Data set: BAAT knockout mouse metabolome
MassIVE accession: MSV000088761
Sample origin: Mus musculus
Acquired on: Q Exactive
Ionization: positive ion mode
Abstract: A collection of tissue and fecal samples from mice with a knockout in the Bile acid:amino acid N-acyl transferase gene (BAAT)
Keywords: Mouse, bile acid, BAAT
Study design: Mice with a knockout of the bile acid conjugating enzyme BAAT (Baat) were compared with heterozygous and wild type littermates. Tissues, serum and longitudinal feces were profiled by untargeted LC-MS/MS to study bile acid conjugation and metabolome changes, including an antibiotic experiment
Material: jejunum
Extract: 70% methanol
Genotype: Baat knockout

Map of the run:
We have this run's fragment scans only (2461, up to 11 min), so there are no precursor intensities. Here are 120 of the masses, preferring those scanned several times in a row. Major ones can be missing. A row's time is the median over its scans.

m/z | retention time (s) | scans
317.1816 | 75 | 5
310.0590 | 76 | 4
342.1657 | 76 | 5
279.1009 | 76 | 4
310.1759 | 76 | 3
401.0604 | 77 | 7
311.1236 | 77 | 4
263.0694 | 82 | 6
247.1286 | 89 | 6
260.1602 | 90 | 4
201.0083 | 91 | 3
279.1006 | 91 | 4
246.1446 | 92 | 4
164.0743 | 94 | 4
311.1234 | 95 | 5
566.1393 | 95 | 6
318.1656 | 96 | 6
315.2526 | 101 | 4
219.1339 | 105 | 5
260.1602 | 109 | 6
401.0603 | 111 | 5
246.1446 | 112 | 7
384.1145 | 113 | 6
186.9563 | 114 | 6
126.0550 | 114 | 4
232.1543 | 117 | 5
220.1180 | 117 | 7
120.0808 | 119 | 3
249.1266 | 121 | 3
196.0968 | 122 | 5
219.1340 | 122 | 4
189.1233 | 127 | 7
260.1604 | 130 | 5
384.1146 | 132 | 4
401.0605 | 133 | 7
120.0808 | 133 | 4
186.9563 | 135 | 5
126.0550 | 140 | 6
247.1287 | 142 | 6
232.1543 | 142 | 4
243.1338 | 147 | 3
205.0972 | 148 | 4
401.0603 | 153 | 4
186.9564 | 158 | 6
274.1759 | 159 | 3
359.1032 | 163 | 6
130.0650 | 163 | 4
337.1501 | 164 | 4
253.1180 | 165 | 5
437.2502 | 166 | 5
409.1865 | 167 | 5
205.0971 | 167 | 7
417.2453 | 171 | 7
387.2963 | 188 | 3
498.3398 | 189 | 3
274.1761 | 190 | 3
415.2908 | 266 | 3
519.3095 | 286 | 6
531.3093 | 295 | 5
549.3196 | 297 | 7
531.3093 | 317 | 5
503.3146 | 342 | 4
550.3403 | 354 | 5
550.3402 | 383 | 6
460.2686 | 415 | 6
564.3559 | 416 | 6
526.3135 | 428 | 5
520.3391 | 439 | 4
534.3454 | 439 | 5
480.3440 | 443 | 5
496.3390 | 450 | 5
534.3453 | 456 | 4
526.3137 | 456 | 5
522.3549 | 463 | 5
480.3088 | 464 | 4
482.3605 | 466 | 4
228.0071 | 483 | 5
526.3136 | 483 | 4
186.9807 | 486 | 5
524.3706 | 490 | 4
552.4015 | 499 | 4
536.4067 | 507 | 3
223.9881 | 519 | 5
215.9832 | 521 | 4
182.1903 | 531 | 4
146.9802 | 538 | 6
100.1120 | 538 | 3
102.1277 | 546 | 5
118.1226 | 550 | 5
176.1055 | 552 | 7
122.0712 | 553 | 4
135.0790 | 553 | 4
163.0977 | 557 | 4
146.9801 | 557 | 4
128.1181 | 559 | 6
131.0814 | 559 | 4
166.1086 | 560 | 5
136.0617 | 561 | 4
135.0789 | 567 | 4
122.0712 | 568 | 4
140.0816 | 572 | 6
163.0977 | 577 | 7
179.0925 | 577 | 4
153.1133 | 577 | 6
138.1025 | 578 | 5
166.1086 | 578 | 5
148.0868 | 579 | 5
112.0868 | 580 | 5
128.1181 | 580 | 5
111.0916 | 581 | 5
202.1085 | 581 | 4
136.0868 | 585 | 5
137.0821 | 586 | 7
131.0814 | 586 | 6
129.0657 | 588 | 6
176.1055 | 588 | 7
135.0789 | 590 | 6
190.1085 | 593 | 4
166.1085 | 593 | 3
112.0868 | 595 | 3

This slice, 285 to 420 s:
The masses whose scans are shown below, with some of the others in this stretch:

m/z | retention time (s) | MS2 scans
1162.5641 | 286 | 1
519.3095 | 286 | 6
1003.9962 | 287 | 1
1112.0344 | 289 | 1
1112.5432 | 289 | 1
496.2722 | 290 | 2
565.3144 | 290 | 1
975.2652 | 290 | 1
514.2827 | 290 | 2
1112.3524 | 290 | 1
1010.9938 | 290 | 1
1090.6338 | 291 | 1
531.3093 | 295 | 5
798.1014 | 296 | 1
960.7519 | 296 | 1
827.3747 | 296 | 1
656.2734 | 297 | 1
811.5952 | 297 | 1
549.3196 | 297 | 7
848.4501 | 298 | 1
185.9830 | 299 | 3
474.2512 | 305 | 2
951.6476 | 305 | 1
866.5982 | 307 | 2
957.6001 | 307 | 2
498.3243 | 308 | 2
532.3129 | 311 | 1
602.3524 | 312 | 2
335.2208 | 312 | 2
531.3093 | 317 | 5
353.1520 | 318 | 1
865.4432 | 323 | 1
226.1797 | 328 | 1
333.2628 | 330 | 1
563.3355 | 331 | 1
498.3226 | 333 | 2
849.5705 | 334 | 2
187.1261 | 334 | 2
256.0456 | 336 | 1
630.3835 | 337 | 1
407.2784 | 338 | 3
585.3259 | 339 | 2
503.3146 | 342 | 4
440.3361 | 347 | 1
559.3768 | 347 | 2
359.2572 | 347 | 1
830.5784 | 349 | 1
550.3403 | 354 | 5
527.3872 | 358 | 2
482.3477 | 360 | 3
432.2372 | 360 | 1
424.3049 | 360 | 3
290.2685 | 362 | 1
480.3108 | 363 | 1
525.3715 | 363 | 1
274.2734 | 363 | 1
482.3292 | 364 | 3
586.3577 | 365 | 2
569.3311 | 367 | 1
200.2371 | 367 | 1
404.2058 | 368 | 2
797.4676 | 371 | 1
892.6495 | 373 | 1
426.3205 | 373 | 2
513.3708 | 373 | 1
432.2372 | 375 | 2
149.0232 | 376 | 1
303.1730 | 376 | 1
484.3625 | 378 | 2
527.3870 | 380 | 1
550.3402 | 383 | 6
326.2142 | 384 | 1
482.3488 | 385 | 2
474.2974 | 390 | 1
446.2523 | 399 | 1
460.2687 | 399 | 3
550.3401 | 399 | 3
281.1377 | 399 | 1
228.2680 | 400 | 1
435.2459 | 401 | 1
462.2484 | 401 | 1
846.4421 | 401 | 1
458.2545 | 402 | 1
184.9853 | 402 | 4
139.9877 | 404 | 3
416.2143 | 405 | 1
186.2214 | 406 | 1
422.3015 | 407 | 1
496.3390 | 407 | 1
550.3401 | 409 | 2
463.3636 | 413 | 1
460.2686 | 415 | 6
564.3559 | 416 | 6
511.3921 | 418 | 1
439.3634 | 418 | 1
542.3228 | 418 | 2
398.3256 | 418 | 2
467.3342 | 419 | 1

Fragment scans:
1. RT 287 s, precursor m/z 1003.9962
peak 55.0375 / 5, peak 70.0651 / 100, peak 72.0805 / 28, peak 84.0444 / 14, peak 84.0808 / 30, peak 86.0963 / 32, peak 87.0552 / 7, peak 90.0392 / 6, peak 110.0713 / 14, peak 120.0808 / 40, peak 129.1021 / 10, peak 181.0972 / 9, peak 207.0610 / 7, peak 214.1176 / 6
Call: Fragments with one fitting formula: 129.1021 C6H13N2O+, 120.0808 C8H10N+, 110.0713 C5H8N3+, 87.0552 C3H7N2O+, 86.0963 C5H12N+, 84.0808 C5H10N+, 84.0444 C4H6NO+, 72.0805 C4H10N+, 70.0651 C4H8N+.

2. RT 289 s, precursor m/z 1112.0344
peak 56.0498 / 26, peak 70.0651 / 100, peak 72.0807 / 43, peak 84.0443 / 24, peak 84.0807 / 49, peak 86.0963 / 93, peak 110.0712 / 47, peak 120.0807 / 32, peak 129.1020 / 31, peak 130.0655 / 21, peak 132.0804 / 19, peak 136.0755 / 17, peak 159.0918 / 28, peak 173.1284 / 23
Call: Fragments with one fitting formula: 173.1284 C8H17N2O2+, 159.0918 C10H11N2+, 136.0755 C8H10NO+, 132.0804 C9H10N+, 130.0655 C9H8N+, 129.1020 C6H13N2O+, 120.0807 C8H10N+, 110.0712 C5H8N3+, 86.0963 C5H12N+, 84.0807 C5H10N+, 84.0443 C4H6NO+, 72.0807 C4H10N+, 70.0651 C4H8N+, 56.0498 C3H6N+.

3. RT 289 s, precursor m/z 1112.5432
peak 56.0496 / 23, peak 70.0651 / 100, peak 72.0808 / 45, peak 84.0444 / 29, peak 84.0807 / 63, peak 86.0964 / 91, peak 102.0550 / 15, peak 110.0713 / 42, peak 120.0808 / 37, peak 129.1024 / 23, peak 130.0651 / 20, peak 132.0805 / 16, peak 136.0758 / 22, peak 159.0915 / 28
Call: Fragments with one fitting formula: 159.0915 C10H11N2+, 136.0758 C8H10NO+, 132.0805 C9H10N+, 130.0651 C9H8N+, 129.1024 C6H13N2O+, 120.0808 C8H10N+, 110.0713 C5H8N3+, 102.0550 C4H8NO2+, 86.0964 C5H12N+, 84.0807 C5H10N+, 84.0444 C4H6NO+, 72.0808 C4H10N+, 70.0651 C4H8N+, 56.0496 C3H6N+.

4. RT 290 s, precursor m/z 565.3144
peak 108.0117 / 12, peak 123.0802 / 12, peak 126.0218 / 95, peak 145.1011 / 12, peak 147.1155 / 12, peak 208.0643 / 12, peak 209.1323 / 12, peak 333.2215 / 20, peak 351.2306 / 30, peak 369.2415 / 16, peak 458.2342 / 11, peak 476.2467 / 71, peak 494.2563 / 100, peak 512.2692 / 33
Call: Ion C26H49N2O9S+, likely [M+NH4]+ of C26H45NO9S; structure open. Class: Steroids and steroid derivatives.
Peak formulas, by exact mass: 494.2563: C26H40NO6S+; 476.2467: C26H38NO5S+; 458.2342: C23H38O7S+•; 333.2215: C16H33N2O3S+; 208.0643: C7H14NO4S+; 145.1011: C11H13+; 126.0218: C2H8NO3S+; 123.0802: C8H11O+; 108.0117: C2H6NO2S+

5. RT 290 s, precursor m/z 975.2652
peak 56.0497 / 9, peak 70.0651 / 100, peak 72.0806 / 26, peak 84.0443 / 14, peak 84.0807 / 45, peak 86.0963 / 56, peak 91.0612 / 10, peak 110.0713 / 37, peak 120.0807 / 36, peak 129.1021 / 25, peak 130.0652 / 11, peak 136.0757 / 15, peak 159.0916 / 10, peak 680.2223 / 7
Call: Ion C38H58N4NaO16P2S2+, likely [2M+Na]+ of C19H29N2O8PS; structure open. This ion alone may not settle the call.
Peak formulas, by exact mass: 136.0757: C8H10NO+; 129.1021: C6H13N2O+; 120.0807: C8H10N+; 110.0713: C5H8N3+; 86.0963: C5H12N+; 84.0807: C5H10N+; 84.0443: C4H6NO+; 72.0806: C4H10N+; 70.0651: C4H8N+; 56.0497: C3H6N+

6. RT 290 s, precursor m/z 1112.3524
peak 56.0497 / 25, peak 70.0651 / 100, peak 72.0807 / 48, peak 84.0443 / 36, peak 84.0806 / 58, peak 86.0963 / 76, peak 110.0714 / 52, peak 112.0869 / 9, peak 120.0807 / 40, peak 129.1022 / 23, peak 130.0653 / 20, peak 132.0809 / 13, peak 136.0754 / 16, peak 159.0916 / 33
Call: Fragments with one fitting formula: 159.0916 C10H11N2+, 136.0754 C8H10NO+, 132.0809 C9H10N+, 130.0653 C9H8N+, 129.1022 C6H13N2O+, 120.0807 C8H10N+, 112.0869 C5H10N3+, 110.0714 C5H8N3+, 86.0963 C5H12N+, 84.0806 C5H10N+, 84.0443 C4H6NO+, 72.0807 C4H10N+, 70.0651 C4H8N+, 56.0497 C3H6N+.

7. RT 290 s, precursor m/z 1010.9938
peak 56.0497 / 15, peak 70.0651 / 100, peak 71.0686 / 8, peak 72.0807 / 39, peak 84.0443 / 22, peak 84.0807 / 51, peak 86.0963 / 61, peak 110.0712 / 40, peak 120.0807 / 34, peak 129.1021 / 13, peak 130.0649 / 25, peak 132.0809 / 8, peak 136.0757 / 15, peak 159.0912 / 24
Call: Fragments with one fitting formula: 159.0912 C10H11N2+, 136.0757 C8H10NO+, 132.0809 C9H10N+, 130.0649 C9H8N+, 129.1021 C6H13N2O+, 120.0807 C8H10N+, 110.0712 C5H8N3+, 86.0963 C5H12N+, 84.0807 C5H10N+, 84.0443 C4H6NO+, 72.0807 C4H10N+, 70.0651 C4H8N+, 56.0497 C3H6N+.

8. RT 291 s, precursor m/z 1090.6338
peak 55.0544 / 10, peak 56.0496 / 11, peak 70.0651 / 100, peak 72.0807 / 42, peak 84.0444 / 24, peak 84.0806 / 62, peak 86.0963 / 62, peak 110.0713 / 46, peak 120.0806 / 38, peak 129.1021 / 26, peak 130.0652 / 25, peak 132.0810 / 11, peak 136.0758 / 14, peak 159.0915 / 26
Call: Fragments with one fitting formula: 159.0915 C10H11N2+, 136.0758 C8H10NO+, 132.0810 C9H10N+, 130.0652 C9H8N+, 129.1021 C6H13N2O+, 120.0806 C8H10N+, 110.0713 C5H8N3+, 86.0963 C5H12N+, 84.0806 C5H10N+, 84.0444 C4H6NO+, 72.0807 C4H10N+, 70.0651 C4H8N+, 56.0496 C3H6N+, 55.0544 C4H7+.

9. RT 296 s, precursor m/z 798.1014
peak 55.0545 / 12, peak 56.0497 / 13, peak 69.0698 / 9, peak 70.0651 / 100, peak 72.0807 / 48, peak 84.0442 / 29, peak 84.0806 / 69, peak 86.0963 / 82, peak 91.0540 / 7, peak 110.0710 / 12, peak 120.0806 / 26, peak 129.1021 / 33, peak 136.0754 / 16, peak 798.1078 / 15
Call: Fragments with one fitting formula: 136.0754 C8H10NO+, 129.1021 C6H13N2O+, 120.0806 C8H10N+, 110.0710 C5H8N3+, 91.0540 C7H7+, 86.0963 C5H12N+, 84.0806 C5H10N+, 84.0442 C4H6NO+, 72.0807 C4H10N+, 70.0651 C4H8N+, 69.0698 C5H9+, 56.0497 C3H6N+, 55.0545 C4H7+.

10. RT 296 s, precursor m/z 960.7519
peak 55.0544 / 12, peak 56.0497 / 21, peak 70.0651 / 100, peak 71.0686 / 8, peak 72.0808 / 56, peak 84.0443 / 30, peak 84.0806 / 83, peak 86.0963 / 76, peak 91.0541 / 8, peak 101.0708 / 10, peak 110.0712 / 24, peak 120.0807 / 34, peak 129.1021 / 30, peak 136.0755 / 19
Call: Fragments with one fitting formula: 136.0755 C8H10NO+, 129.1021 C6H13N2O+, 120.0807 C8H10N+, 110.0712 C5H8N3+, 101.0708 C4H9N2O+, 91.0541 C7H7+, 86.0963 C5H12N+, 84.0806 C5H10N+, 84.0443 C4H6NO+, 72.0808 C4H10N+, 70.0651 C4H8N+, 56.0497 C3H6N+, 55.0544 C4H7+.

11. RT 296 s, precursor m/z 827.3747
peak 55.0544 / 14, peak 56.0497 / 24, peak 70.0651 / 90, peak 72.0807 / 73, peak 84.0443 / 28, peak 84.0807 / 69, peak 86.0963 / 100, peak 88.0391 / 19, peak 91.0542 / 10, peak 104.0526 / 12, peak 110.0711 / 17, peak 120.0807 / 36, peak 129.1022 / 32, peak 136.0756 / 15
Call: Fragments with one fitting formula: 136.0756 C8H10NO+, 129.1022 C6H13N2O+, 120.0807 C8H10N+, 110.0711 C5H8N3+, 91.0542 C7H7+, 88.0391 C3H6NO2+, 86.0963 C5H12N+, 84.0807 C5H10N+, 84.0443 C4H6NO+, 72.0807 C4H10N+, 70.0651 C4H8N+, 56.0497 C3H6N+, 55.0544 C4H7+.

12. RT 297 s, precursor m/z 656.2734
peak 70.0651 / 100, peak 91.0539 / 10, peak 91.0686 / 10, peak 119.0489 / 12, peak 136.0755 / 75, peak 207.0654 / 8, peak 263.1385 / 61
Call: Ion C32H42N5O8S+, likely [M+H]+ of C32H41N5O8S; structure open. Class: Carboxylic acids and derivatives.
Peak formulas, by exact mass: 263.1385: C14H19N2O3+; 136.0755: C8H10NO+; 119.0489: C8H7O+; 91.0539: C7H7+; 70.0651: C4H8N+

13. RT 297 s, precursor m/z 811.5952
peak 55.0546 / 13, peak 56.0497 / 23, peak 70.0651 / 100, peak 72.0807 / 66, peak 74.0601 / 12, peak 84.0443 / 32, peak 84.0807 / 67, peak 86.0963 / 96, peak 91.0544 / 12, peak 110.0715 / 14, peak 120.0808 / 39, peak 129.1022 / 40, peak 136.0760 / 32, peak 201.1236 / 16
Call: Fragments with one fitting formula: 136.0760 C8H10NO+, 129.1022 C6H13N2O+, 120.0808 C8H10N+, 110.0715 C5H8N3+, 91.0544 C7H7+, 86.0963 C5H12N+, 84.0807 C5H10N+, 84.0443 C4H6NO+, 74.0601 C3H8NO+, 72.0807 C4H10N+, 70.0651 C4H8N+, 56.0497 C3H6N+, 55.0546 C4H7+.

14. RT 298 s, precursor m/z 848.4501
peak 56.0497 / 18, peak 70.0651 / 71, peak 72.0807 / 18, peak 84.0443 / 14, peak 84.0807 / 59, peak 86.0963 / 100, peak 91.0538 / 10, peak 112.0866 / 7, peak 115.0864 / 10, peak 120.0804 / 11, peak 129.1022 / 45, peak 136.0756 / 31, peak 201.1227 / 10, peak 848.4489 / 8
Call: Fragments with one fitting formula: 136.0756 C8H10NO+, 129.1022 C6H13N2O+, 120.0804 C8H10N+, 115.0864 C5H11N2O+, 112.0866 C5H10N3+, 91.0538 C7H7+, 86.0963 C5H12N+, 84.0807 C5H10N+, 84.0443 C4H6NO+, 72.0807 C4H10N+, 70.0651 C4H8N+, 56.0497 C3H6N+.

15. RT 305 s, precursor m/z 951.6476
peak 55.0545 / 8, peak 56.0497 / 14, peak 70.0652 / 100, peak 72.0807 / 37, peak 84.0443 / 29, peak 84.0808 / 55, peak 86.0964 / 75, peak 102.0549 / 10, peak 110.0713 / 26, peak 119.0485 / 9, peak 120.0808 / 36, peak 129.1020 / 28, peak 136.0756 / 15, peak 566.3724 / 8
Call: Fragments with one fitting formula: 136.0756 C8H10NO+, 129.1020 C6H13N2O+, 120.0808 C8H10N+, 110.0713 C5H8N3+, 102.0549 C4H8NO2+, 86.0964 C5H12N+, 84.0808 C5H10N+, 84.0443 C4H6NO+, 72.0807 C4H10N+, 70.0652 C4H8N+, 56.0497 C3H6N+, 55.0545 C4H7+.

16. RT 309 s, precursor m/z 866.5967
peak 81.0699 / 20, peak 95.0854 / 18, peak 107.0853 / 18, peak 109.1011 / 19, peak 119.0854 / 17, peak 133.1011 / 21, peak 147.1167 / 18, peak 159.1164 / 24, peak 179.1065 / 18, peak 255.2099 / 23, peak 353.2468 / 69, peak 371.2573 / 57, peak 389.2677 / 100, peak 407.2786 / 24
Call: Ion formula C48H84NO12+; adduct and structure open. This ion alone may not settle the call.
Peak formulas, by exact mass: 407.2786: C24H39O5+; 389.2677: C24H37O4+; 371.2573: C24H35O3+; 353.2468: C24H33O2+; 255.2099: C19H27+; 179.1065: C11H15O2+; 159.1164: C12H15+; 147.1167: C11H15+; 133.1011: C10H13+; 119.0854: C9H11+; 109.1011: C8H13+; 107.0853: C8H11+; 95.0854: C7H11+; 81.0699: C6H9+

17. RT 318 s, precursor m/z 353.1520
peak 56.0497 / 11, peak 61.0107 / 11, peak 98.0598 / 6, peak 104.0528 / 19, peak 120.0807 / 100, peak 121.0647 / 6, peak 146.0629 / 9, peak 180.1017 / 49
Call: Ion C17H25N2O4S+, likely [M+H]+ of C17H24N2O4S; structure open. Class: Carboxylic acids and derivatives.
Structure candidates for C17H24N2O4S [M+H]+, most likely first: 0.23 COC(=O)C(Cc1ccccc1)NC(=O)C(CCSC)NC(C)=O (in silico); 0.77 something else
Peak formulas, by exact mass: 180.1017: C10H14NO2+; 146.0629: C6H12NOS+; 121.0647: C8H9O+; 120.0807: C8H10N+; 104.0528: C4H10NS+; 98.0598: C5H8NO+; 61.0107: C2H5S+; 56.0497: C3H6N+

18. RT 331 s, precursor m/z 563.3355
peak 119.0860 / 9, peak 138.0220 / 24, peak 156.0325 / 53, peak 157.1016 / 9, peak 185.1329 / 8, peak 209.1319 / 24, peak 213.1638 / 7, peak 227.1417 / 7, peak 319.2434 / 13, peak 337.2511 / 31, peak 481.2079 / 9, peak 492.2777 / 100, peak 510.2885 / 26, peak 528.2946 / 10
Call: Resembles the [M+NH4]+ spectrum of Cys-CA (CC(CCC(=O)NC(CS)C(=O)O)C1CCC2C3C(O)CC4CC(O)CCC4(C)C3CC(O)C12C, m/z 529.3306); the precursor differs by +H2O2. So [M+NH4]+ of C27H47NO8S. Treat the relationship as a lead only.
Peak formulas, by exact mass: 510.2885: C27H44NO6S+ (loss of 2 H2O + NH3); 492.2777: C27H42NO5S+; 213.1638: C16H21+; 185.1329: C14H17+; 157.1016: C12H13+; 156.0325: C3H10NO4S+; 119.0860: C9H11+

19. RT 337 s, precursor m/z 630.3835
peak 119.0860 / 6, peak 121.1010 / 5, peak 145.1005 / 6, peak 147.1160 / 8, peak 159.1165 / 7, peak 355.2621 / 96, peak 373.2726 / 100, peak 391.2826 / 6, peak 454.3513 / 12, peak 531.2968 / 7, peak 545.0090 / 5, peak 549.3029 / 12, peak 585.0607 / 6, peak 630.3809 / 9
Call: Ion C32H56NO11+, likely [M+NH4]+ of C32H52O11; structure open. Class: Steroids and steroid derivatives.
Peak formulas, by exact mass: 630.3809: C32H56NO11+ (precursor); 454.3513: C26H48NO5+; 391.2826: C24H39O4+; 373.2726: C24H37O3+; 159.1165: C12H15+; 147.1160: C11H15+; 145.1005: C11H13+; 121.1010: C9H13+; 119.0860: C9H11+

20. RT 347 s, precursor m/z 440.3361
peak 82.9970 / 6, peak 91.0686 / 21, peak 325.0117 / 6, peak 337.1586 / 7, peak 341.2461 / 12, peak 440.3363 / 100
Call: Ion formula C25H46NO5+; adduct and structure open. A better scan would help confirm this.

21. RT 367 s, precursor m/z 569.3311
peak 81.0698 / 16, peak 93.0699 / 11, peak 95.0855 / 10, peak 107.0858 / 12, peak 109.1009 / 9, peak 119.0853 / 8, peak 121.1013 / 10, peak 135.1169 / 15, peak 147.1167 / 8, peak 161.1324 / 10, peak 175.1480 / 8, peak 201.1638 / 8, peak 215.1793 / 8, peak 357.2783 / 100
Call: Formula C30H48O10, ion [M+H]+. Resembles 23-carboxy-7-hydroxy-24-norcholan-3-yl b-D-glucopyranosiduronic acid (CC12CCC(OC3OC(C(=O)O)C(O)C(O)C3O)CC1CC(O)C1C2CCC2(C)C(C(C)CCC(=O)O)CCC12) but not peak for peak; possibly an isomer. Alternative with the same formula: CC(CCC(=O)O)C1CCC2C3CCC4CC(OC5OC(C(=O)O)C(O)C(O)C5O)CCC4(C)C3CC(O)C12C.
Peak formulas, by exact mass: 357.2783: C24H37O2+; 215.1793: C16H23+; 201.1638: C15H21+; 175.1480: C13H19+; 161.1324: C12H17+; 147.1167: C11H15+; 135.1169: C10H15+; 121.1013: C9H13+; 109.1009: C8H13+; 107.0858: C8H11+

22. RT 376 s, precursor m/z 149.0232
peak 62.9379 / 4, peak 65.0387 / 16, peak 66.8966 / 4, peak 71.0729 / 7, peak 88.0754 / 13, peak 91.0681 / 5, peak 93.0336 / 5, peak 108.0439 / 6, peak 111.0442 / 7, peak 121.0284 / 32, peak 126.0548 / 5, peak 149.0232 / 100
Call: Ion formula C8H5O3+; adduct and structure open.
Peak formulas, by exact mass: 149.0232: C8H5O3+ (precursor); 121.0284: C7H5O2+ (loss of CO); 93.0336: C6H5O+ (loss of C2O2); 65.0387: C5H5+ (loss of C3O3)

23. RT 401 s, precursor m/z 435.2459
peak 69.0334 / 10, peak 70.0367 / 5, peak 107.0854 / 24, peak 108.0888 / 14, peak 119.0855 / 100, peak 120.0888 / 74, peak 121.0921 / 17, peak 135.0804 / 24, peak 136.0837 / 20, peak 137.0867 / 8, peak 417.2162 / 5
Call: Fragments with one fitting formula: 135.0804 C9H11O+, 119.0855 C9H11+, 107.0854 C8H11+, 69.0334 C4H5O+.

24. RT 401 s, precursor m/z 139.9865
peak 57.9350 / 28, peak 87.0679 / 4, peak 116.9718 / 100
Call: Likely inorganic or metal-containing ion.

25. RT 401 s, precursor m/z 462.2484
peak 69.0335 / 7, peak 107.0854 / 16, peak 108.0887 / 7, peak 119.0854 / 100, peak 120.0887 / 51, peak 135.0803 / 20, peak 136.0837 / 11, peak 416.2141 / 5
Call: Fragments with one fitting formula: 135.0803 C9H11O+, 119.0854 C9H11+, 107.0854 C8H11+, 69.0335 C4H5O+.

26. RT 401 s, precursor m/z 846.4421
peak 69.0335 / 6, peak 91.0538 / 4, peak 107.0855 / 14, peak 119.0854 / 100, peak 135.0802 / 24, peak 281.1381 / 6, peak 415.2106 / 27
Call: [2M+NH4]+ of C24H30O6; a weak lead is Eplerenone, COC(=O)C1CC2=CC(=O)CCC2(C)C23OC2CC2(C)C(CCC24CCC(=O)O4)C13 or something close to it. This ion alone may not settle the call.
Peak formulas, by exact mass: 415.2106: C24H31O6+; 281.1381: C15H21O5+; 135.0802: C9H11O+; 119.0854: C9H11+; 107.0855: C8H11+; 91.0538: C7H7+; 69.0335: C4H5O+

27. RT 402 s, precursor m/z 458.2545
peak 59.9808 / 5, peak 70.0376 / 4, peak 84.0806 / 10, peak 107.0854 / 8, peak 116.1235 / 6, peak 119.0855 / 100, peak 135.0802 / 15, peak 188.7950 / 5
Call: Fragments with one fitting formula: 135.0802 C9H11O+, 119.0855 C9H11+, 107.0854 C8H11+, 84.0806 C5H10N+. Ranked ion formulas (unconfirmed): C26H36NO6+, score 0.18.

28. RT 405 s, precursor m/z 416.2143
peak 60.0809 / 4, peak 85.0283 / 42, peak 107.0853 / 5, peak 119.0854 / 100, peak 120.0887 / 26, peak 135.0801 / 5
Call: Tentative composition C24H31O6+. What was isolated is the M+1 isotope of that ion.

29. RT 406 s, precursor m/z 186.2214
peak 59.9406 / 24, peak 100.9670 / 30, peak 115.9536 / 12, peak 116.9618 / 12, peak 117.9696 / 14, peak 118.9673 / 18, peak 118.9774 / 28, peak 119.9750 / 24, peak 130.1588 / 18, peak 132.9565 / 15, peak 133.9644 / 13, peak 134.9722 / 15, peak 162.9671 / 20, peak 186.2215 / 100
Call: Ion formula C12H28N+; adduct and structure open. Much of the strong signal is not assigned to this ion.

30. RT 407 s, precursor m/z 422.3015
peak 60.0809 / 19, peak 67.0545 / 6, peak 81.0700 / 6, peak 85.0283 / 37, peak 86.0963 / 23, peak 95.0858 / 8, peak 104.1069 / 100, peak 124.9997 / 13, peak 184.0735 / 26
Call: Tentative composition C21H45NO5P+.
Structure candidates for C21H45NO5P [M]+, most likely first: 0.10 CCCCCCCCCCCCCCCC(=O)OP(=O)(O)OCC[N+](C)(C)C; 0.90 something else
Peak formulas, by exact mass: 184.0735: C5H15NO4P+; 124.9997: C2H6O4P+; 104.1069: C5H14NO+; 95.0858: C7H11+; 86.0963: C5H12N+; 85.0283: C4H5O2+; 81.0700: C6H9+; 67.0545: C5H7+; 60.0809: C3H10N+

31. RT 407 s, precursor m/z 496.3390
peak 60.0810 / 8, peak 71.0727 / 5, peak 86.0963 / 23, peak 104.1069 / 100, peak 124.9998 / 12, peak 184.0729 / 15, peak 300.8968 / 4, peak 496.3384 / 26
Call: LPC 16:0, C24H51NO7P, [M]+ (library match).
Peak formulas, by exact mass: 496.3384: C24H51NO7P+ (precursor); 184.0729: C5H15NO4P+; 124.9998: C2H6O4P+; 104.1069: C5H14NO+; 86.0963: C5H12N+; 60.0810: C3H10N+

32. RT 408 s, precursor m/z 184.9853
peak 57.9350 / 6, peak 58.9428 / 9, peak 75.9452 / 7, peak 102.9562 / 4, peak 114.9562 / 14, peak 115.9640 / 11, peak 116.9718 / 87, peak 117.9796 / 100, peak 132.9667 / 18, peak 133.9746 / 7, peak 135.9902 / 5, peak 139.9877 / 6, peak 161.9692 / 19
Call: Likely inorganic or metal-containing ion.

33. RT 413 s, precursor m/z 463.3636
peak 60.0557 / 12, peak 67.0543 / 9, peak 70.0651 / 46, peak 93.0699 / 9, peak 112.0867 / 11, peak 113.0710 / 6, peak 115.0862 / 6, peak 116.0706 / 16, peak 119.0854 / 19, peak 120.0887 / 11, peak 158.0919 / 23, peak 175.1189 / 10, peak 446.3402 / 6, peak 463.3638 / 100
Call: Ion C26H47N4O3+, likely [M+H]+ of C26H46N4O3; structure open. Class: Carboxylic acids and derivatives.
Peak formulas, by exact mass: 463.3638: C26H47N4O3+ (precursor); 175.1189: C6H15N4O2+; 158.0919: C6H12N3O2+; 119.0854: C9H11+; 116.0706: C5H10NO2+; 115.0862: C5H11N2O+; 113.0710: C5H9N2O+; 112.0867: C5H10N3+; 93.0699: C7H9+; 70.0651: C4H8N+; 67.0543: C5H7+

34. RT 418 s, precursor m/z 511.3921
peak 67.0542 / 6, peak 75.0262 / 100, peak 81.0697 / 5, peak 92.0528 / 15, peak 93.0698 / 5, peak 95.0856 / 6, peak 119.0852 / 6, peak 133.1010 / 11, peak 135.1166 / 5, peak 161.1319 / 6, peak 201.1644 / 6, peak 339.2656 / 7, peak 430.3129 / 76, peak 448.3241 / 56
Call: Tentative composition C29H55N2O3S+. Class: Steroids and steroid derivatives.
Peak formulas, by exact mass: 448.3241: C27H46NO2S+; 430.3129: C27H44NOS+; 201.1644: C15H21+; 161.1319: C12H17+; 135.1166: C10H15+; 133.1010: C10H13+; 119.0852: C9H11+; 95.0856: C7H11+; 93.0698: C7H9+; 92.0528: C3H10NS+; 81.0697: C6H9+; 75.0262: C3H7S+; 67.0542: C5H7+

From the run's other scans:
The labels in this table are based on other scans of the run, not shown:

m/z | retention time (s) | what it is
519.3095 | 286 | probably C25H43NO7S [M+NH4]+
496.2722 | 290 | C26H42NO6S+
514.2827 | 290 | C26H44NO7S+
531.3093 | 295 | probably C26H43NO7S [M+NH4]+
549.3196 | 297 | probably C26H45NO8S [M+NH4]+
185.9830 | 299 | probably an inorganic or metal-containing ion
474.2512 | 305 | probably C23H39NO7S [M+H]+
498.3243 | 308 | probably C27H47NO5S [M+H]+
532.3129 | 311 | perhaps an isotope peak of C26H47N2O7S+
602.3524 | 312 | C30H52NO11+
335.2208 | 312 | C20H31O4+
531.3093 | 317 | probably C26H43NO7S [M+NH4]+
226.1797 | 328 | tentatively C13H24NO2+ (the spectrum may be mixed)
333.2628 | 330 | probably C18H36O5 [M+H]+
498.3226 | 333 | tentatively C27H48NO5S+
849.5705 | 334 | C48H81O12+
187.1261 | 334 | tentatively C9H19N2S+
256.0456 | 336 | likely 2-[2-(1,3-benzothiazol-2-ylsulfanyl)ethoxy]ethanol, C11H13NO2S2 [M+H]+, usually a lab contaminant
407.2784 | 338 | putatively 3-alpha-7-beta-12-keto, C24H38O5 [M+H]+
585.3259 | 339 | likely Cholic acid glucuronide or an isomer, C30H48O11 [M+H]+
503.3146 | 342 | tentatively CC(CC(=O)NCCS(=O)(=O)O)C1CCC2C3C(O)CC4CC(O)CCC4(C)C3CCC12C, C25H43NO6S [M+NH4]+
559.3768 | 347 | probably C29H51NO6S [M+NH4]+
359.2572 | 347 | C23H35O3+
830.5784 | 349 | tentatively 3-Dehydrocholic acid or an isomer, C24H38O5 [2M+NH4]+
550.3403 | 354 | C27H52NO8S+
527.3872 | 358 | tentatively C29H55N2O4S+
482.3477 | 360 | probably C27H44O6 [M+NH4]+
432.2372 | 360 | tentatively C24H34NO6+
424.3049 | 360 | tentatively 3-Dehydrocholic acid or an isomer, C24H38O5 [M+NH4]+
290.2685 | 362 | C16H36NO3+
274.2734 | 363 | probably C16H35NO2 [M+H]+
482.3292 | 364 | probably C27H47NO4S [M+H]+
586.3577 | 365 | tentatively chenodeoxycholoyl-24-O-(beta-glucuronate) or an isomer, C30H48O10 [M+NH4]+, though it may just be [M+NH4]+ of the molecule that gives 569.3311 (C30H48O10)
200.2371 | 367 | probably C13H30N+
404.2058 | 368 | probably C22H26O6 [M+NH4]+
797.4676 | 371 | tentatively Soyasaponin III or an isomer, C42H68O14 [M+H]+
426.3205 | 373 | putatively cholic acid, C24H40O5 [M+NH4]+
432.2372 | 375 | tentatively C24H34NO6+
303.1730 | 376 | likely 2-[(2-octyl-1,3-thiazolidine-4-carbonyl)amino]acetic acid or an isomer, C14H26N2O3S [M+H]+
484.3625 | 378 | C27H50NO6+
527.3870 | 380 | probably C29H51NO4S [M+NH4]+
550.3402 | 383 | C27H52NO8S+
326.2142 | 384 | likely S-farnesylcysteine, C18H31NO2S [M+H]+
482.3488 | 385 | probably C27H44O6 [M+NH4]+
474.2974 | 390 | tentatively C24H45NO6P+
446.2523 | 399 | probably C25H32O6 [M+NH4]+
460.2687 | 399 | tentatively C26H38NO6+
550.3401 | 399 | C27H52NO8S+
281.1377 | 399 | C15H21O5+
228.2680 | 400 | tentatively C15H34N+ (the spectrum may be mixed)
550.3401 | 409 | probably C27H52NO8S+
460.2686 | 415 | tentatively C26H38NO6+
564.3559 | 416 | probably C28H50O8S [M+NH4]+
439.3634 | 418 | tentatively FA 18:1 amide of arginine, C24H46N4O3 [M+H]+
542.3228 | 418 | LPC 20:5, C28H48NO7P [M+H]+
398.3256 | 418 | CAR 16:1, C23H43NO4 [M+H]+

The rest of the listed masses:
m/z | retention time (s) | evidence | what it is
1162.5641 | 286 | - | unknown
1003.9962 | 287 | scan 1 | unknown
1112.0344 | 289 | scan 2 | unknown
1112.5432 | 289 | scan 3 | unknown
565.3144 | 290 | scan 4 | probably C26H45NO9S [M+NH4]+
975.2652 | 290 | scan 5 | probably C19H29N2O8PS [2M+Na]+
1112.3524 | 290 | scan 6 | unknown
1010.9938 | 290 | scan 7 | unknown
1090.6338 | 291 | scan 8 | unknown
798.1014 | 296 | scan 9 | unknown
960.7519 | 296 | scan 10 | unknown
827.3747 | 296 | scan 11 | unknown
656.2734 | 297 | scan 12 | probably C32H41N5O8S [M+H]+
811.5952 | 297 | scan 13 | unknown
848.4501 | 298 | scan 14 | unknown
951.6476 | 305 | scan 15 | unknown
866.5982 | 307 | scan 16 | probably C48H84NO12+
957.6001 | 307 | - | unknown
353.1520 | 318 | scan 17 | probably C17H24N2O4S [M+H]+
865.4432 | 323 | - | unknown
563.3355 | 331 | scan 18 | probably C27H47NO8S [M+NH4]+
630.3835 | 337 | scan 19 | probably C32H52O11 [M+NH4]+
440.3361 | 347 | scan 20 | probably C25H46NO5+
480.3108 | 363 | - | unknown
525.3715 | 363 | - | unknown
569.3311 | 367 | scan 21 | tentatively 23-carboxy-7-hydroxy-24-norcholan-3-yl b-D-glucopyranosiduronic acid or an isomer, C30H48O10 [M+H]+
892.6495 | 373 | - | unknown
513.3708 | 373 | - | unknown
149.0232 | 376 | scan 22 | C8H5O3+
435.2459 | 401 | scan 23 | unknown
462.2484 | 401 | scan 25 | unknown
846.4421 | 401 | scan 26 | tentatively Eplerenone or an isomer, C24H30O6 [2M+NH4]+
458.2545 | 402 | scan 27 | unknown
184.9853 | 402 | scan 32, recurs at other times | probably an inorganic or metal-containing ion (perhaps background, or a peak's tail)
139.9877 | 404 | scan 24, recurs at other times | probably an inorganic or metal-containing ion (perhaps background, or a peak's tail)
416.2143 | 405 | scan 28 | perhaps an isotope peak of C24H31O6+
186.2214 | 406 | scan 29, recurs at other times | probably C12H28N+ (the spectrum may be mixed) (perhaps background, or a peak's tail)
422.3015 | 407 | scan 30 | tentatively C21H45NO5P+
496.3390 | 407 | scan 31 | putatively LPC 16:0, C24H51NO7P [M]+
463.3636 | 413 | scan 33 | probably C26H46N4O3 [M+H]+
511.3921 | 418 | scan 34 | tentatively C29H55N2O3S+
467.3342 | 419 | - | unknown